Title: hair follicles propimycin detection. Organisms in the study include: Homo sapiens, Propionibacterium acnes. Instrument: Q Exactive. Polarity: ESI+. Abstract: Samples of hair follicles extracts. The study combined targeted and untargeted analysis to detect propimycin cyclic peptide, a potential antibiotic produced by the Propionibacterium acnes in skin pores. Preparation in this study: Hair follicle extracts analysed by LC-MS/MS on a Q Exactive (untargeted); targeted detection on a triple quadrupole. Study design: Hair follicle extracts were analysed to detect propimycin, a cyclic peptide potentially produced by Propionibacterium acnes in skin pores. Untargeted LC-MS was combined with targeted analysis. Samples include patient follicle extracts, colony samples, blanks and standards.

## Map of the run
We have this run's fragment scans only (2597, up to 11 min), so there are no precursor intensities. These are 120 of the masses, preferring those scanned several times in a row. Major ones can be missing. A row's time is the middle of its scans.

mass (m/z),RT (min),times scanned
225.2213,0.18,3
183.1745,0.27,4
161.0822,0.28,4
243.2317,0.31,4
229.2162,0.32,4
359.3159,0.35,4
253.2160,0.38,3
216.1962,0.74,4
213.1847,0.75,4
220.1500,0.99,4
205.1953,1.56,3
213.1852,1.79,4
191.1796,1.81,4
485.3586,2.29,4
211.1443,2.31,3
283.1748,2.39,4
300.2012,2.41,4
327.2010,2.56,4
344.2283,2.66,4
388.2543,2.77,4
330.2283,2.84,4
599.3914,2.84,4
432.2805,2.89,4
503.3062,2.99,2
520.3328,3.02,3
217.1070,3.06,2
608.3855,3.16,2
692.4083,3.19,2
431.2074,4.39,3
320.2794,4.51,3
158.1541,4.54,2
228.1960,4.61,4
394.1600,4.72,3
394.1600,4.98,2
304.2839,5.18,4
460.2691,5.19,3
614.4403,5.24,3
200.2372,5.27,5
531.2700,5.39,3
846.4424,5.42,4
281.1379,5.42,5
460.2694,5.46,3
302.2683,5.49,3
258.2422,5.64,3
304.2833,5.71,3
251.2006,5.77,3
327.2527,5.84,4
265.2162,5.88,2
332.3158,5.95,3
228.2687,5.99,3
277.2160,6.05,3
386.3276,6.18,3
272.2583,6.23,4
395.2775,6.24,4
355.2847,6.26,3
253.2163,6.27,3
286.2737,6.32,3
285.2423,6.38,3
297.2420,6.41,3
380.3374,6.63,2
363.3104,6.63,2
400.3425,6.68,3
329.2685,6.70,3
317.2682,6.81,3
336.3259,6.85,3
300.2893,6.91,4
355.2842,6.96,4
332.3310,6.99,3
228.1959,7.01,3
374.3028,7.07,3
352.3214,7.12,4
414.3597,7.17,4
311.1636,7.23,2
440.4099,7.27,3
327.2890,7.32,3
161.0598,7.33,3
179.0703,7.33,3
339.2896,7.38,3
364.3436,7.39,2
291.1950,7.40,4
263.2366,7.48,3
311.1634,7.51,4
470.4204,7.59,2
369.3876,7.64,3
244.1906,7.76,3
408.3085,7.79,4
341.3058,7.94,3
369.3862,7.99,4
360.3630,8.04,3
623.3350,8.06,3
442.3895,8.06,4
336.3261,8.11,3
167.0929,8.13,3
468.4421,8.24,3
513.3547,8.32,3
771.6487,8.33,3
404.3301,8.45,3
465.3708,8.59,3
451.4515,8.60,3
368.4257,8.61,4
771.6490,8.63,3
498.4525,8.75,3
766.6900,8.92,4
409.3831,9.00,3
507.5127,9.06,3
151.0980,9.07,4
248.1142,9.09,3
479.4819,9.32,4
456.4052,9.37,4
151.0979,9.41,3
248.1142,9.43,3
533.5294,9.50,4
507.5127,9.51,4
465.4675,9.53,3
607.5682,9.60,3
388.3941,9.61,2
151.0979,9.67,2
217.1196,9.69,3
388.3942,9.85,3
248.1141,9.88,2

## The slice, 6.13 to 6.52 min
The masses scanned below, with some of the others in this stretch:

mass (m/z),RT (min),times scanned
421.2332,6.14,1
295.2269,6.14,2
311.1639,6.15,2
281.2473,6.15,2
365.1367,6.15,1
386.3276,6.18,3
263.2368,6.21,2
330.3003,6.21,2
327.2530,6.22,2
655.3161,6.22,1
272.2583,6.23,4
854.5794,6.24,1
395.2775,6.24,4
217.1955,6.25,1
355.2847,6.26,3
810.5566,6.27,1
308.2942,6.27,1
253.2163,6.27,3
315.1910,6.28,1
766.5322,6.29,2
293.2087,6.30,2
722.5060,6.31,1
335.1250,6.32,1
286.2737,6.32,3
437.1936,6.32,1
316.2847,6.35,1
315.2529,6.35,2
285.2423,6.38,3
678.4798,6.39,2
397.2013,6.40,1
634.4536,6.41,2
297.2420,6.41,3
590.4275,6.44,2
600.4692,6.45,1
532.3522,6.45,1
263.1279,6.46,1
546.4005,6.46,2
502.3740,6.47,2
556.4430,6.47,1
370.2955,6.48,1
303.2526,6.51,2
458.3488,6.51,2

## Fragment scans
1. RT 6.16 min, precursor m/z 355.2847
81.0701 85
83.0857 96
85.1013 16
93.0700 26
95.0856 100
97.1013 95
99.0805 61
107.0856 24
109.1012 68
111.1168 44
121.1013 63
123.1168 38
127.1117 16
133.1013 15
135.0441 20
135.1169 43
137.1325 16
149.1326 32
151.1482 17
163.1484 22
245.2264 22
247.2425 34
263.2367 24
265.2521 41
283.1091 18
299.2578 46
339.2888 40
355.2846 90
Composition C21H39O4+; not identified further.
Peak formulas, by exact mass: 81.0701: C6H9+ | 83.0857: C6H11+ | 85.1013: C6H13+ | 93.0700: C7H9+ | 95.0856: C7H11+ | 97.1013: C7H13+ | 99.0805: C6H11O+ | 107.0856: C8H11+ | 109.1012: C8H13+ | 111.1168: C8H15+ | 127.1117: C8H15O+ | 133.1013: C10H13+ | 135.0441: C8H7O2+ | 137.1325: C10H17+ | 149.1326: C11H17+ | 151.1482: C11H19+ | 163.1484: C12H19+ | 245.2264: C18H29+ | 247.2425: C18H31+ | 263.2367: C18H31O+ (loss of C3H8O3) | 265.2521: C18H33O+ (loss of C3H6O3) | 299.2578: C18H35O3+ (loss of C3H4O) | 355.2846: precursor

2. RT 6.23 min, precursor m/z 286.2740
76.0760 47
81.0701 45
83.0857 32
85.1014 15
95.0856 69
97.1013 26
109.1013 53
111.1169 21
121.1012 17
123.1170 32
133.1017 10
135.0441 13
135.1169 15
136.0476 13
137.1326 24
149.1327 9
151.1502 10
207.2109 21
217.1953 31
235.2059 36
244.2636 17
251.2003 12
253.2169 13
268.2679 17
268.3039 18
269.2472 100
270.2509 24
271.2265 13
Likely Pentadecanoyl Ethanolamide, CCCCCCCCCCCCCCC(=O)NCCO or a close isomer (C17H35NO2, [M+H]+).
Possible structures for C17H35NO2 [M+H]+ (probability): Pentadecanoyl Ethanolamide, CCCCCCCCCCCCCCC(=O)NCCO 10% | none of these 90%
Peak formulas, by exact mass: 76.0760: C3H10NO+ | 81.0701: C6H9+ | 83.0857: C6H11+ | 85.1014: C6H13+ | 95.0856: C7H11+ | 97.1013: C7H13+ | 109.1013: C8H13+ | 111.1169: C8H15+ | 133.1017: C10H13+ | 137.1326: C10H17+ | 149.1327: C11H17+ | 207.2109: C15H27+ | 244.2636: C15H34NO+ (loss of C2H2O) | 269.2472: C17H33O2+ (loss of NH3)

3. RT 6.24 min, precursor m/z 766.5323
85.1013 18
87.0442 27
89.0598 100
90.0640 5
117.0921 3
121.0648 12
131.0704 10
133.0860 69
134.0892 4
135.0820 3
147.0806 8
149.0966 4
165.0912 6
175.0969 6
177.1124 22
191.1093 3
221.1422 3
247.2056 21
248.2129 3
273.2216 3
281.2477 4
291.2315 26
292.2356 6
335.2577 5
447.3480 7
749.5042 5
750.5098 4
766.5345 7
Tentatively CCCCCCCCCc1ccc(OCCOCCOCCOCCOCCOCCOCCOCCOCCOCCOCCOCCO)cc1 or a related isomer (C39H72O13, [M+NH4]+).
Possible structures for C39H72O13 [M+NH4]+ (probability): CCCCCCCCCc1ccc(OCCOCCOCCOCCOCCOCCOCCOCCOCCOCCOCCOCCO)cc1 33% | CCCCCCC(C)(C)c1ccc(OCCOCCOCCOCCOCCOCCOCCOCCOCCOCCOCCOCCO)cc1 4% | none of these 63%
Peak formulas, by exact mass: 85.1013: C6H13+ | 87.0442: C4H7O2+ | 89.0598: C4H9O2+ | 121.0648: C8H9O+ | 131.0704: C6H11O3+ | 133.0860: C6H13O3+ | 147.0806: C10H11O+ | 165.0912: C10H13O2+ | 175.0969: C8H15O4+ | 177.1124: C8H17O4+ | 247.2056: C17H27O+ | 281.2477: C18H33O2+ | 291.2315: C19H31O2+ | 335.2577: C21H35O3+ | 749.5042: C39H73O13+ (loss of NH3) | 766.5345: precursor

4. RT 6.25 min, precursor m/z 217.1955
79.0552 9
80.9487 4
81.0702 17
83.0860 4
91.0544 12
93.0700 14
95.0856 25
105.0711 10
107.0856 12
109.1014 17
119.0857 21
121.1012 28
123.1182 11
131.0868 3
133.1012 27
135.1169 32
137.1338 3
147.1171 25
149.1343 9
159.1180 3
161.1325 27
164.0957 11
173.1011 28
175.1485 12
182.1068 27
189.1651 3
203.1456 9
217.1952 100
Composition C16H25+; not identified further.
Peak formulas, by exact mass: 79.0552: C6H7+ | 81.0702: C6H9+ | 83.0860: C6H11+ | 91.0544: C7H7+ | 93.0700: C7H9+ | 95.0856: C7H11+ | 107.0856: C8H11+ | 109.1014: C8H13+ | 119.0857: C9H11+ (loss of C7H14) | 133.1012: C10H13+ (loss of C6H12) | 147.1171: C11H15+ (loss of C5H10) | 161.1325: C12H17+ (loss of C4H8) | 175.1485: C13H19+ (loss of C3H6) | 217.1952: precursor

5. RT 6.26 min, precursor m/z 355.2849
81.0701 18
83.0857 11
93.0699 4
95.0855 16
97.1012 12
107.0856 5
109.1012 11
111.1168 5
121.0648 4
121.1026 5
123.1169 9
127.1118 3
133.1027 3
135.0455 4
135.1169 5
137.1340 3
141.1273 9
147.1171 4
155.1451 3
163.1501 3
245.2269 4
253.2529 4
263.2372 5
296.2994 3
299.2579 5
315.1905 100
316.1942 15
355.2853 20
Composition C21H39O4+; not identified further. Some main peaks are unassigned, so the spectrum may be mixed.

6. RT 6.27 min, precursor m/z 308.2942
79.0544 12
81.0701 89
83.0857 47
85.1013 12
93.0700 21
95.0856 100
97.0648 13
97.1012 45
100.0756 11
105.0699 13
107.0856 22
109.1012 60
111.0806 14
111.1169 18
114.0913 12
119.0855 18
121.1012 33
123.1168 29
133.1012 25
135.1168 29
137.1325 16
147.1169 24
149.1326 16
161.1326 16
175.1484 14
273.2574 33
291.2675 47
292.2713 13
Ion C20H38NO+, likely [M+H]+ of C20H37NO; structure open.
Peak formulas, by exact mass: 79.0544: C6H7+ | 81.0701: C6H9+ | 83.0857: C6H11+ | 85.1013: C6H13+ | 93.0700: C7H9+ | 95.0856: C7H11+ | 97.0648: C6H9O+ | 97.1012: C7H13+ | 100.0756: C5H10NO+ | 105.0699: C8H9+ | 107.0856: C8H11+ | 109.1012: C8H13+ | 111.0806: C7H11O+ | 111.1169: C8H15+ | 114.0913: C6H12NO+ | 119.0855: C9H11+ | 133.1012: C10H13+ | 137.1325: C10H17+ | 147.1169: C11H15+ | 149.1326: C11H17+ | 161.1326: C12H17+ | 273.2574: C20H33+ (loss of H2O + NH3) | 291.2675: C20H35O+ (loss of NH3)

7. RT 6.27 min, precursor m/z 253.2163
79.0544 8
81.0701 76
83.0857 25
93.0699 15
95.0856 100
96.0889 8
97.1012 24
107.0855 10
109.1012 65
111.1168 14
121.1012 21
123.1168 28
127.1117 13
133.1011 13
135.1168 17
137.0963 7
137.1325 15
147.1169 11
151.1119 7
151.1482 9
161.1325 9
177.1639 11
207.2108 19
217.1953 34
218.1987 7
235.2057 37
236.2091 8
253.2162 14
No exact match. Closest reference: FA 20:2 ([M+H]+ 309.2788), shifted by -56.0626 (-C4H8). So [M+H]+ of C16H28O2. Suggests C4H8 fewer (shorter chain). The formula is firmer than the structure.
Peak formulas, by exact mass: 79.0544: C6H7+ | 81.0701: C6H9+ | 83.0857: C6H11+ | 93.0699: C7H9+ | 95.0856: C7H11+ | 97.1012: C7H13+ | 107.0855: C8H11+ | 109.1012: C8H13+ | 111.1168: C8H15+ | 133.1011: C10H13+ | 137.0963: C9H13O+ | 137.1325: C10H17+ | 151.1119: C10H15O+ | 151.1482: C11H19+ | 177.1639: C13H21+ (loss of C3H8O2) | 217.1953: C16H25+ (loss of 2 H2O) | 235.2057: C16H27O+ (loss of H2O) | 253.2162: precursor

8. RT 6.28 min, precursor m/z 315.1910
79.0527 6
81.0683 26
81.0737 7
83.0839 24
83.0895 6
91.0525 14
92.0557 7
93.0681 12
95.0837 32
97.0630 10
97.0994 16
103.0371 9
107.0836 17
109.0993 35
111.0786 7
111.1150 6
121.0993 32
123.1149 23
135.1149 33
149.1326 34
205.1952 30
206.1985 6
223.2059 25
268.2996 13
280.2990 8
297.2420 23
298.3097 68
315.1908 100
By mass alone: 149.1326 C11H17+. No formula scored well. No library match.

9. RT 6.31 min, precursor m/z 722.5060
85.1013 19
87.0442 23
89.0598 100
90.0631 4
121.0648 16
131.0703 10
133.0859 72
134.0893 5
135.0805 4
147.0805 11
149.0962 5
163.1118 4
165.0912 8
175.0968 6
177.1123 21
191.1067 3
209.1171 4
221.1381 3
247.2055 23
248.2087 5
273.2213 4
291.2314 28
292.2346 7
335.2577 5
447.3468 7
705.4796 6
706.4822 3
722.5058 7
Tentatively CCCCCCCCCc1ccc(OCCOCCOCCOCCOCCOCCOCCOCCOCCOCCOCCO)cc1 or a related isomer (C37H68O12, [M+NH4]+). Class: Phenol ethers.
Possible structures for C37H68O12 [M+NH4]+ (probability): CCCCCCCCCc1ccc(OCCOCCOCCOCCOCCOCCOCCOCCOCCOCCOCCO)cc1 34% | CCCCCCC(C)(C)c1ccc(OCCOCCOCCOCCOCCOCCOCCOCCOCCOCCOCCO)cc1 9% | CCC(C)CCC(CC)c1ccc(OCCOCCOCCOCCOCCOCCOCCOCCOCCOCCOCCO)cc1 4% | none of these 53%
Peak formulas, by exact mass: 85.1013: C6H13+ | 87.0442: C4H7O2+ | 89.0598: C4H9O2+ | 121.0648: C8H9O+ | 131.0703: C6H11O3+ | 133.0859: C6H13O3+ | 147.0805: C10H11O+ | 149.0962: C10H13O+ | 165.0912: C10H13O2+ | 175.0968: C8H15O4+ | 177.1123: C8H17O4+ | 247.2055: C17H27O+ | 291.2314: C19H31O2+ | 335.2577: C21H35O3+ | 705.4796: C37H69O12+ (loss of NH3) | 722.5058: precursor

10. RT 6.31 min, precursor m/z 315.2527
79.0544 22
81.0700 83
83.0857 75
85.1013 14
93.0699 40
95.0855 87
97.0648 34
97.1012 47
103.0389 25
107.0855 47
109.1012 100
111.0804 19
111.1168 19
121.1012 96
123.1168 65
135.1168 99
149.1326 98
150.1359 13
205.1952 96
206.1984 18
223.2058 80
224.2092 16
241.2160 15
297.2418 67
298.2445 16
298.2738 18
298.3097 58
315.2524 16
Ion C18H35O4+, likely [M+H]+ of C18H34O4; structure open.
Peak formulas, by exact mass: 79.0544: C6H7+ | 81.0700: C6H9+ | 83.0857: C6H11+ | 85.1013: C6H13+ | 93.0699: C7H9+ | 95.0855: C7H11+ | 97.0648: C6H9O+ | 97.1012: C7H13+ | 103.0389: C4H7O3+ | 107.0855: C8H11+ | 109.1012: C8H13+ | 111.0804: C7H11O+ | 111.1168: C8H15+ | 149.1326: C11H17+ | 205.1952: C15H25+ | 223.2058: C15H27O+ (loss of C3H8O3) | 241.2160: C15H29O2+ (loss of C3H6O2) | 297.2418: C18H33O3+ (loss of H2O) | 315.2524: precursor

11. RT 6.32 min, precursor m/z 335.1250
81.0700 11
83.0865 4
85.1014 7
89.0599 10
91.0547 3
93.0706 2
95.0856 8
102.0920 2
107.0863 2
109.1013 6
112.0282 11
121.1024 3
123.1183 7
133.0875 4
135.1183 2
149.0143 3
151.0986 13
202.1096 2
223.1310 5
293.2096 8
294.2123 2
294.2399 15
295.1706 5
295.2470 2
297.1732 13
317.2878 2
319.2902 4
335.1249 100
Tentative composition C19H20NaO4+.

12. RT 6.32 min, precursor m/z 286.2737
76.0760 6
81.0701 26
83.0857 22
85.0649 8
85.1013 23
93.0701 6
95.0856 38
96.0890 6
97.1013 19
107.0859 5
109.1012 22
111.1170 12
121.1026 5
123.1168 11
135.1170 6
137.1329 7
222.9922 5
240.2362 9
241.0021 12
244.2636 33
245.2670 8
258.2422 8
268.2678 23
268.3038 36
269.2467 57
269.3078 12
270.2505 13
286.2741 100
Ion C17H36NO2+, likely [M+H]+ of C17H35NO2; structure open.
Peak formulas, by exact mass: 76.0760: C3H10NO+ | 81.0701: C6H9+ | 83.0857: C6H11+ | 85.0649: C5H9O+ | 85.1013: C6H13+ | 93.0701: C7H9+ | 95.0856: C7H11+ | 97.1013: C7H13+ | 107.0859: C8H11+ | 109.1012: C8H13+ | 111.1170: C8H15+ | 137.1329: C10H17+ | 244.2636: C15H34NO+ (loss of C2H2O) | 258.2422: C15H32NO2+ (loss of C2H4) | 269.2467: C17H33O2+ (loss of NH3) | 286.2741: precursor

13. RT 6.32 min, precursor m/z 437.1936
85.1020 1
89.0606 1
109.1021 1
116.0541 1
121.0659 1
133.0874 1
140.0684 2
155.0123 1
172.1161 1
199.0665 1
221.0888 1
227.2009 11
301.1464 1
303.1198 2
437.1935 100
Composition C24H30NaO6+; not identified further. This scan alone may not settle the call.

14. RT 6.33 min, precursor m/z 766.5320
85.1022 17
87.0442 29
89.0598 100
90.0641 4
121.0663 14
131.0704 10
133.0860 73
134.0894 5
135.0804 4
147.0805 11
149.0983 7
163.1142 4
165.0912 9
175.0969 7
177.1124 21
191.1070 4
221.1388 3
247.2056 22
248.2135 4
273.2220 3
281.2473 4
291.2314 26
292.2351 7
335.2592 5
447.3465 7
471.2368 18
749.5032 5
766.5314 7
Tentatively CCCCCCCCCc1ccc(OCCOCCOCCOCCOCCOCCOCCOCCOCCOCCOCCOCCO)cc1 or a related isomer (C39H72O13, [M+NH4]+).
Possible structures for C39H72O13 [M+NH4]+ (probability): CCCCCCCCCc1ccc(OCCOCCOCCOCCOCCOCCOCCOCCOCCOCCOCCOCCO)cc1 33% | CCCCCCC(C)(C)c1ccc(OCCOCCOCCOCCOCCOCCOCCOCCOCCOCCOCCOCCO)cc1 4% | none of these 63%
Peak formulas, by exact mass: 85.1022: C6H13+ | 87.0442: C4H7O2+ | 89.0598: C4H9O2+ | 131.0704: C6H11O3+ | 133.0860: C6H13O3+ | 135.0804: C9H11O+ | 147.0805: C10H11O+ | 165.0912: C10H13O2+ | 175.0969: C8H15O4+ | 177.1124: C8H17O4+ | 247.2056: C17H27O+ | 281.2473: C18H33O2+ | 291.2314: C19H31O2+ | 335.2592: C21H35O3+ | 749.5032: C39H73O13+ (loss of NH3) | 766.5314: precursor

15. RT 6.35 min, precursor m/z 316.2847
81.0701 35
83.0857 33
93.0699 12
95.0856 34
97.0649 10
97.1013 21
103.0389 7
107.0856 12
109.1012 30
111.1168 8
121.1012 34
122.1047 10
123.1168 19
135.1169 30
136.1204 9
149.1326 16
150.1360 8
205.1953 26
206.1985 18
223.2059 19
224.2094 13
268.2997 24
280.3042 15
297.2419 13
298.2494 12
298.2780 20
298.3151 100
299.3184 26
By mass alone: 111.1168 C8H15+, 109.1012 C8H13+, 107.0856 C8H11+, 103.0389 C4H7O3+, 97.1013 C7H13+, 95.0856 C7H11+, 93.0699 C7H9+, 83.0857 C6H11+, 81.0701 C6H9+. No formula scored well. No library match.

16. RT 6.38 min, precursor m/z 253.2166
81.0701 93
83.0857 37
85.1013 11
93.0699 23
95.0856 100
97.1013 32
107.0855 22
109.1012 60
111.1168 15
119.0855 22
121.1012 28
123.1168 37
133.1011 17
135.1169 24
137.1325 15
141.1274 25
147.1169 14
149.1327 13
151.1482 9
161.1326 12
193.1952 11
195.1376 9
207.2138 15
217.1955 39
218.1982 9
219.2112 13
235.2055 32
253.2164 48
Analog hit: FA 20:2 | [M+H]+ | delta -56.0626 | -C4H8. That gives C16H28O2 ([M+H]+). Likely change: C4H8 fewer (shorter chain). The formula is firmer than the structure.
Peak formulas, by exact mass: 81.0701: C6H9+ | 83.0857: C6H11+ | 85.1013: C6H13+ | 93.0699: C7H9+ | 95.0856: C7H11+ | 97.1013: C7H13+ | 107.0855: C8H11+ | 109.1012: C8H13+ | 111.1168: C8H15+ | 119.0855: C9H11+ | 133.1011: C10H13+ | 137.1325: C10H17+ | 149.1327: C11H17+ | 151.1482: C11H19+ | 217.1955: C16H25+ (loss of 2 H2O) | 235.2055: C16H27O+ (loss of H2O) | 253.2164: precursor

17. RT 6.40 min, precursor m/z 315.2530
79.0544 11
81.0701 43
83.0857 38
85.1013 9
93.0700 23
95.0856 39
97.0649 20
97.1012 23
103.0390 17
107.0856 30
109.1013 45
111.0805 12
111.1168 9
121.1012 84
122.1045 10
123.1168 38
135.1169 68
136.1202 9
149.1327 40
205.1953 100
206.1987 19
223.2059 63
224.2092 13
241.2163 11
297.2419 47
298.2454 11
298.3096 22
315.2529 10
Ion C18H35O4+, likely [M+H]+ of C18H34O4; structure open.
Peak formulas, by exact mass: 79.0544: C6H7+ | 81.0701: C6H9+ | 83.0857: C6H11+ | 85.1013: C6H13+ | 93.0700: C7H9+ | 95.0856: C7H11+ | 97.0649: C6H9O+ | 97.1012: C7H13+ | 103.0390: C4H7O3+ | 107.0856: C8H11+ | 109.1013: C8H13+ | 111.0805: C7H11O+ | 111.1168: C8H15+ | 149.1327: C11H17+ | 205.1953: C15H25+ | 223.2059: C15H27O+ (loss of C3H8O3) | 241.2163: C15H29O2+ (loss of C3H6O2) | 297.2419: C18H33O3+ (loss of H2O) | 315.2529: precursor

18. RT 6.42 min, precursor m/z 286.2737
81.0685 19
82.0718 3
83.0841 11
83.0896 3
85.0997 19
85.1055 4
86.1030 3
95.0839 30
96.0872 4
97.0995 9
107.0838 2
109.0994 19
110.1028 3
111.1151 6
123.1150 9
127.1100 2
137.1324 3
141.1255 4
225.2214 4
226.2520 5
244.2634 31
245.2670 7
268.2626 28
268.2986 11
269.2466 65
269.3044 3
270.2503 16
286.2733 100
Composition C17H36NO2+; not identified further. This scan alone may not settle the call.

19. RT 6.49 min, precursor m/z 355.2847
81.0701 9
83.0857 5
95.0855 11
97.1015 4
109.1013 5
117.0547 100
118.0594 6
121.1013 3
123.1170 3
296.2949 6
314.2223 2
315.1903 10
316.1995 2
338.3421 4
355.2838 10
Composition C21H39O4+; not identified further.
Peak formulas, by exact mass: 81.0701: C6H9+ | 83.0857: C6H11+ | 95.0855: C7H11+ | 97.1015: C7H13+ | 109.1013: C8H13+ | 117.0547: C5H9O3+ | 355.2838: precursor

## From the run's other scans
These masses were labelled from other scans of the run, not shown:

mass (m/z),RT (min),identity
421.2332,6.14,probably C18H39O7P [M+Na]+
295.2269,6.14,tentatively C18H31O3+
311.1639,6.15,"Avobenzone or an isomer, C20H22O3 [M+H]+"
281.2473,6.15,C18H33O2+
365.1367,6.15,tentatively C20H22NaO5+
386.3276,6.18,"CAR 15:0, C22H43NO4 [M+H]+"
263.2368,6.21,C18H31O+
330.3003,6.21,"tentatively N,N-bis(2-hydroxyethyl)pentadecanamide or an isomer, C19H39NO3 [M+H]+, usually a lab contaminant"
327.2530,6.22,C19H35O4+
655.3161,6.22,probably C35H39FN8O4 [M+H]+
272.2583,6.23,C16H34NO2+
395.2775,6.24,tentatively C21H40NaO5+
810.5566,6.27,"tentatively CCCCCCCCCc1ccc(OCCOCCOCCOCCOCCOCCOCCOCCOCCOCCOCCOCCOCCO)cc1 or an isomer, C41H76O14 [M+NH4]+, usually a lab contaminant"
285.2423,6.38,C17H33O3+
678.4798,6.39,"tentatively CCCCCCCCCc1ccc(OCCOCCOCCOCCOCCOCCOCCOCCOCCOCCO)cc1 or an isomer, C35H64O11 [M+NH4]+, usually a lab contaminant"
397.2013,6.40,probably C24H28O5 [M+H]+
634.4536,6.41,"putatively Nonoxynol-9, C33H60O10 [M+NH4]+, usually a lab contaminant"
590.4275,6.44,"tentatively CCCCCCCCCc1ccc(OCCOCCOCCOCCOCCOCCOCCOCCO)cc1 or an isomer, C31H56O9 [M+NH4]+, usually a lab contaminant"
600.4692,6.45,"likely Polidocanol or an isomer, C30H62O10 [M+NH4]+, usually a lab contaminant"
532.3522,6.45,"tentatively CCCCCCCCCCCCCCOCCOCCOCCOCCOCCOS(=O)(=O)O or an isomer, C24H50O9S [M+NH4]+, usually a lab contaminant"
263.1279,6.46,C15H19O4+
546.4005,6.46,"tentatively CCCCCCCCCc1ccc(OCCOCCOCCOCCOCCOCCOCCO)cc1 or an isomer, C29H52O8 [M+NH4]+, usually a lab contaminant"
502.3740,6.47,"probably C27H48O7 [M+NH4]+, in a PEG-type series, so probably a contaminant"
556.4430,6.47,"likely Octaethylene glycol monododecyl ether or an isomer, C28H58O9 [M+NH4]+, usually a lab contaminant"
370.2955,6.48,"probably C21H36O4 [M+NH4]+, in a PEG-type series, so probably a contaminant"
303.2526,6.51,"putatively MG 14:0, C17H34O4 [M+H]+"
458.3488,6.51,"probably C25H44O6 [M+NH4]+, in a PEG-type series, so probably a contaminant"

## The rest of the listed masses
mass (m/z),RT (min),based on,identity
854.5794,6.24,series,"likely an ethoxylated polymer, one of a series 44.026 Da apart in neutral mass"
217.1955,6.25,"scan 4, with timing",probably [M+H-2H2O]+ of the molecule that gives 253.2163 (C16H28O2)
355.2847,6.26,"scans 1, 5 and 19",C21H39O4+
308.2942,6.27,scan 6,probably C20H37NO [M+H]+
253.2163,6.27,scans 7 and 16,probably C16H28O2 [M+H]+
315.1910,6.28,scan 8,unlabelled
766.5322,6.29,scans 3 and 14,"tentatively CCCCCCCCCc1ccc(OCCOCCOCCOCCOCCOCCOCCOCCOCCOCCOCCOCCO)cc1 or an isomer, C39H72O13 [M+NH4]+, usually a lab contaminant"
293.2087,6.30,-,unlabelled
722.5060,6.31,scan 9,"tentatively CCCCCCCCCc1ccc(OCCOCCOCCOCCOCCOCCOCCOCCOCCOCCOCCO)cc1 or an isomer, C37H68O12 [M+NH4]+, usually a lab contaminant"
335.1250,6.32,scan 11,tentatively C19H20NaO4+
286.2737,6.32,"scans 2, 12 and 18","likely Pentadecanoyl Ethanolamide or an isomer, C17H35NO2 [M+H]+"
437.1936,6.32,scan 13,probably C24H30NaO6+
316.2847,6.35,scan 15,unlabelled
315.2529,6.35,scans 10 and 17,probably C18H34O4 [M+H]+
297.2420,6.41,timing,probably [M+H-H2O]+ of the molecule that gives 315.2529 (C18H34O4)

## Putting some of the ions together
- At 6.27 min, 2 masses probably come from one molecule, C16H28O2: 253.2163 [M+H]+ and 217.1955 [M+H-2H2O]+.
- At 6.35 min, 2 masses probably come from one molecule, C18H34O4: 315.2529 [M+H]+ and 297.2420 [M+H-H2O]+.